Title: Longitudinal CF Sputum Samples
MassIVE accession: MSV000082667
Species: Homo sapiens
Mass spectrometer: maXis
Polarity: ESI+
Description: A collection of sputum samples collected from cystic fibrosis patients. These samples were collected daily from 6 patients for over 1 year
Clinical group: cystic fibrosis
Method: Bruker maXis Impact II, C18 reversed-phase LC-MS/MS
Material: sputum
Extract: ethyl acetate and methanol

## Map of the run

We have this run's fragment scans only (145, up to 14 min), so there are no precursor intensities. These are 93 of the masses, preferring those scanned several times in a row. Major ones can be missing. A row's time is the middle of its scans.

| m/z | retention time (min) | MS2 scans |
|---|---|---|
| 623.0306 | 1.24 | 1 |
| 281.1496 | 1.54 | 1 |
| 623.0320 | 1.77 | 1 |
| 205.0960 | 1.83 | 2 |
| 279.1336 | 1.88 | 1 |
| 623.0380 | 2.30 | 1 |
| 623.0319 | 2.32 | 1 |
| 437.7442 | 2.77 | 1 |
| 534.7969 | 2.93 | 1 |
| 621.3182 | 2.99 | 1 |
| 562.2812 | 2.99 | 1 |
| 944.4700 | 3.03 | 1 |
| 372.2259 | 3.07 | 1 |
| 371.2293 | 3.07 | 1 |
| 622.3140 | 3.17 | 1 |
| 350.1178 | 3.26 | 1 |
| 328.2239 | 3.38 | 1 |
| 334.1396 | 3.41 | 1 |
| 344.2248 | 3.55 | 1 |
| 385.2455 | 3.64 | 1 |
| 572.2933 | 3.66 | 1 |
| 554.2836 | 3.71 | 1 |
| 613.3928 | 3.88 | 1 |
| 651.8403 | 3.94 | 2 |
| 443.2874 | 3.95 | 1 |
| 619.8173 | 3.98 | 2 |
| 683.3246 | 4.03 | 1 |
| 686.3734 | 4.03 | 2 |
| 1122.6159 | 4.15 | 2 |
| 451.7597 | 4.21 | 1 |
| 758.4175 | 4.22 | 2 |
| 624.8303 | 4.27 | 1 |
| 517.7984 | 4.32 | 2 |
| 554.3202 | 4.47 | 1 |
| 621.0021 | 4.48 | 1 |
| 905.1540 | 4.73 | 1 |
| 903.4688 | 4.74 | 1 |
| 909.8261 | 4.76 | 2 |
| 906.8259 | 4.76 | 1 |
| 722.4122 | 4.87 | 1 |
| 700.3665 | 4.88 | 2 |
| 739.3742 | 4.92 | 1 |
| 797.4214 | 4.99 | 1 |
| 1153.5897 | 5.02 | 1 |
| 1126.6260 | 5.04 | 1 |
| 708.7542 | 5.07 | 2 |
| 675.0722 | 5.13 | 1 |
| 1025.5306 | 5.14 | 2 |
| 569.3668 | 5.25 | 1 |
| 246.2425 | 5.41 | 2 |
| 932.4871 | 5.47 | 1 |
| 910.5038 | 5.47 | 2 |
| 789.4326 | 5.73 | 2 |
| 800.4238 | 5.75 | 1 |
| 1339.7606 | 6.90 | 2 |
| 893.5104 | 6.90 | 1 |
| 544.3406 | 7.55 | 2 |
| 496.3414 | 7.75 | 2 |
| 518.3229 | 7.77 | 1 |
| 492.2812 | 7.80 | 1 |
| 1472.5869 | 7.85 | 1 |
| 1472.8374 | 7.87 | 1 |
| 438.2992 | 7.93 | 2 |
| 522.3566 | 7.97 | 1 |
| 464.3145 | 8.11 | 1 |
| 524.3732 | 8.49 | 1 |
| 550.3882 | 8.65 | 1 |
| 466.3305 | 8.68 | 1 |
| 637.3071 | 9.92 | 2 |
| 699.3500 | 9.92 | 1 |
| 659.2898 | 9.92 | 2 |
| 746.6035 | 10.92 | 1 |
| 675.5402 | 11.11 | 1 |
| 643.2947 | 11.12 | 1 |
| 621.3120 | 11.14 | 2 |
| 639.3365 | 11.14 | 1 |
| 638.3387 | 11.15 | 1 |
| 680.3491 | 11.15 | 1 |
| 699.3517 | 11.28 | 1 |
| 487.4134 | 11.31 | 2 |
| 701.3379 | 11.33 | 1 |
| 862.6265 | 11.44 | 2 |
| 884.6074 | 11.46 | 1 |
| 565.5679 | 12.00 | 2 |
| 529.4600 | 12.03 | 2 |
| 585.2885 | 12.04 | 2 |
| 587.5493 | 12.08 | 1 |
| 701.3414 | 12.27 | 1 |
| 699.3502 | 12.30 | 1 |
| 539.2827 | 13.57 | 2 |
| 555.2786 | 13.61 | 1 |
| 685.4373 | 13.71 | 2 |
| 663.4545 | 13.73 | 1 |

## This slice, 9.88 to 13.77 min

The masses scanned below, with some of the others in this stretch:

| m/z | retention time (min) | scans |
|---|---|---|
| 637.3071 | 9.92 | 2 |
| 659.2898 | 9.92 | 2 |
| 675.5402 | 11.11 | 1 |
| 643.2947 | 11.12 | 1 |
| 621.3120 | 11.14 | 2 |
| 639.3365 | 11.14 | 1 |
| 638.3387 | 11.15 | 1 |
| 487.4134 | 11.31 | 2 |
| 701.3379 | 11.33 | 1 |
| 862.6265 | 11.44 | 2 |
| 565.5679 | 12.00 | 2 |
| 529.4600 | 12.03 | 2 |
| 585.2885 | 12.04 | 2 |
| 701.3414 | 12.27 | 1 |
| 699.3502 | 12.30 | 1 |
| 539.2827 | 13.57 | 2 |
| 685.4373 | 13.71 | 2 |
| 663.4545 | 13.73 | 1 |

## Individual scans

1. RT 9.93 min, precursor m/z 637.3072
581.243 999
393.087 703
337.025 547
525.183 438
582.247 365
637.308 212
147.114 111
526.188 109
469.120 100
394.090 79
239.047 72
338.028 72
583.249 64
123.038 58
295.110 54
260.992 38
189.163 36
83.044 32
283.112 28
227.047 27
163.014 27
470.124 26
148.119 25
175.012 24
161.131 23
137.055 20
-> Ion formula probably C33H51O8P2+. (p = 0.58).
Assigned peaks: 239.047 = C11H12O4P+; 295.110 = C15H20O4P+; 337.025 = C18H10O5P+; 393.087 = C15H23O8P2+; 581.243 = C29H43O8P2+ (loss of C4H8); 637.308 = C33H51O8P2+ (precursor)
Ranked candidates for C33H50O8P2 [M+H]+: CC(C)(C)c1ccc(OP2(=O)OCC3(CO2)COP(=O)(Oc2ccc(C(C)(C)C)cc2C(C)(C)C)OC3)c(C(C)(C)C)c1, p=0.44; none of these, p=0.56

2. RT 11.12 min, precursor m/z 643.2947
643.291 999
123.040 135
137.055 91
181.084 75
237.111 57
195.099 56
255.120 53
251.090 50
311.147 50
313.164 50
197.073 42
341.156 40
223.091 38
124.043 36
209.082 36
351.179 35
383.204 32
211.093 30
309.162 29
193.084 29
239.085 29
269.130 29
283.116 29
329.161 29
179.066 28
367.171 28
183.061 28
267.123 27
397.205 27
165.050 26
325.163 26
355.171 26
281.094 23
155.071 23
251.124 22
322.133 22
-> Ion formula C33H50NaO7P2+; adduct and structure open. Another ion of the same compound would help confirm this.

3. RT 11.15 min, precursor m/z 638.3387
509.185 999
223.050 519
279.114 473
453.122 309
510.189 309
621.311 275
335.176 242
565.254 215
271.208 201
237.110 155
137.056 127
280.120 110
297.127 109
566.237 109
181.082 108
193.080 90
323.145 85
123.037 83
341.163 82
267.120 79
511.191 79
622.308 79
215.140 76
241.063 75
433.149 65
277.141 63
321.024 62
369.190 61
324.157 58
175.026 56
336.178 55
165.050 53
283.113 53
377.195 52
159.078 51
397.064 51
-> Likely formula C33H50O7P2 ([M+NH4]+, ion C33H54NO7P2+). (p = 0.79).
Assigned peaks: 223.050 = C4H17O6P2+; 241.063 = C11H14O4P+; 279.114 = C15H20O3P+; 297.127 = C22H17O+; 335.176 = C19H28O3P+; 341.163 = C14H31O5P2+; 453.122 = C21H27O7P2+ (loss of C12H27N); 509.185 = C25H35O7P2+ (loss of C8H19N); 621.311 = C33H51O7P2+ (loss of NH3)
Ranked candidates for C33H50O7P2 [M+NH4]+: CC(C)(C)c1ccc(OP2OCC3(CO2)COP(=O)(Oc2ccc(C(C)(C)C)cc2C(C)(C)C)OC3)c(C(C)(C)C)c1, p=0.54; none of these, p=0.46

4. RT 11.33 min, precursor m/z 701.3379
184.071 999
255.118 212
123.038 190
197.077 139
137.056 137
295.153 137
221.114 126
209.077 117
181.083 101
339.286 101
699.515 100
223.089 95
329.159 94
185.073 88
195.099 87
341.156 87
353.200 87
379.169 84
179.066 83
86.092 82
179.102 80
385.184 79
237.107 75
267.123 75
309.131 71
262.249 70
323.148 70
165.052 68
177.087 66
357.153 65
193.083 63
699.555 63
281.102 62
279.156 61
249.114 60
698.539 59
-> Unknown.

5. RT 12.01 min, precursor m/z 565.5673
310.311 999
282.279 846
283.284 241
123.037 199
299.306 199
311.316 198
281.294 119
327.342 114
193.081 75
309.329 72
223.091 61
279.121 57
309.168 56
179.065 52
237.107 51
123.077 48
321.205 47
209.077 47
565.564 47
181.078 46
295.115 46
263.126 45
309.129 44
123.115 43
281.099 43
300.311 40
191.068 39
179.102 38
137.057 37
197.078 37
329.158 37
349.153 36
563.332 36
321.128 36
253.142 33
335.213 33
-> Ion formula probably C36H73N2O2+. (p = 0.79).
Assigned peaks: 281.294 = C18H37N2+; 282.279 = C18H36NO+; 299.306 = C18H39N2O+; 310.311 = C20H40NO+; 565.564 = C36H73N2O2+ (precursor)
Ranked candidates for C36H72N2O2 [M+H]+: N-[2-(hexadecanoylamino)ethyl]octadecanamide, CCCCCCCCCCCCCCCCCC(=O)NCCNC(=O)CCCCCCCCCCCCCCC, p=0.19; N-[4-(hexadecanoylamino)butyl]hexadecanamide, CCCCCCCCCCCCCCCC(=O)NCCCCNC(=O)CCCCCCCCCCCCCCC, p=0.10; none of these, p=0.71

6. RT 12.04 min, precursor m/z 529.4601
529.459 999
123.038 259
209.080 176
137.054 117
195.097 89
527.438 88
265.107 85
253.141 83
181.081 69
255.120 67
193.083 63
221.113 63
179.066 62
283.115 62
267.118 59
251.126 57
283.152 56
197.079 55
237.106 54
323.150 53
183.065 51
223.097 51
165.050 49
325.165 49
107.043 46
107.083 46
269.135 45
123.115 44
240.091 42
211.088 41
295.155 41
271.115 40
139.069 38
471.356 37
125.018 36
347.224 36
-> Ion formula probably C33H62NaO3+. Another ion of the same compound would help confirm this.

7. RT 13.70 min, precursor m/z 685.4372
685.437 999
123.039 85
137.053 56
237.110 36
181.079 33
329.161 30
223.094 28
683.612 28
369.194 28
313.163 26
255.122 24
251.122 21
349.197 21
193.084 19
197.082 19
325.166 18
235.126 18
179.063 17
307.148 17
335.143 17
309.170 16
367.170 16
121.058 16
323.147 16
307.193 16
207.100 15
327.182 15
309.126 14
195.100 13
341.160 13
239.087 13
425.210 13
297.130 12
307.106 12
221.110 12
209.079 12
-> Ion formula probably C42H63NaO4P+. Another ion of the same compound would help confirm this.

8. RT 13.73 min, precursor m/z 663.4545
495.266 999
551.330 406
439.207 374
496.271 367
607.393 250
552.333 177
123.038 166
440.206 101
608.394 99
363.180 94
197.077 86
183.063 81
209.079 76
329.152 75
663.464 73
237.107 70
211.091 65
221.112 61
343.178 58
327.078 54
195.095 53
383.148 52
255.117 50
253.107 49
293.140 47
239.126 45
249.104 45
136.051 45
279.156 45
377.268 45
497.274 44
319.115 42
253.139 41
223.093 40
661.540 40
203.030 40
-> [M+H]+ of C42H63O4P; probably Tris(2,4-di-tert-butylphenyl)phosphate, CC(C)(C)c1ccc(OP(=O)(Oc2ccc(C(C)(C)C)cc2C(C)(C)C)Oc2ccc(C(C)(C)C)cc2C(C)(C)C)c(C(C)(C)C)c1 or a near isomer.

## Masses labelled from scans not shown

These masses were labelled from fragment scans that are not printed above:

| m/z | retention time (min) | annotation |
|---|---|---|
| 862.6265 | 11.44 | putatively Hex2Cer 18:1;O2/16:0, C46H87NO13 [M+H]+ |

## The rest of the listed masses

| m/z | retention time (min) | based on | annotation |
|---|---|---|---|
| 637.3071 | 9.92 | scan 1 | tentatively C33H51O8P2+ |
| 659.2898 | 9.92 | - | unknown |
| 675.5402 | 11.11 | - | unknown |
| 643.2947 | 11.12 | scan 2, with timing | probably [M+Na]+ of the molecule that gives 638.3387 (C33H50O7P2) |
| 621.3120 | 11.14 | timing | probably [M+H]+ of the molecule that gives 638.3387 (C33H50O7P2) |
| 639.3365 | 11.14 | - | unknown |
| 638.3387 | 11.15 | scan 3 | probably C33H50O7P2 [M+NH4]+ |
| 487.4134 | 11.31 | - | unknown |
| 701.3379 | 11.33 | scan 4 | unknown |
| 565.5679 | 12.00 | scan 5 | tentatively C36H73N2O2+ |
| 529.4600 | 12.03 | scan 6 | tentatively C33H62NaO3+ |
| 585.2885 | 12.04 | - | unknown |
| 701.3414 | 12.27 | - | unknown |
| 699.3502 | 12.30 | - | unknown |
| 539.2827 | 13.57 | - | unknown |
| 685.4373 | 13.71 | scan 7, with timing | probably [M+Na]+ of the molecule that gives 663.4545 (likely Tris(2,4-di-tert-butylphenyl)phosphate or an isomer), usually a lab contaminant |
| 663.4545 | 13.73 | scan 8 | likely Tris(2,4-di-tert-butylphenyl)phosphate or an isomer, C42H63O4P [M+H]+, usually a lab contaminant |

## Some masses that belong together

- At 11.15 min, 3 masses probably come from one molecule, C33H50O7P2: 638.3387 [M+NH4]+, 621.3120 [M+H]+ and 643.2947 [M+Na]+.
- At 13.73 min, 2 masses probably come from one molecule, likely Tris(2,4-di-tert-butylphenyl)phosphate or an isomer (C42H63O4P), usually a lab contaminant: 663.4545 [M+H]+ and 685.4373 [M+Na]+.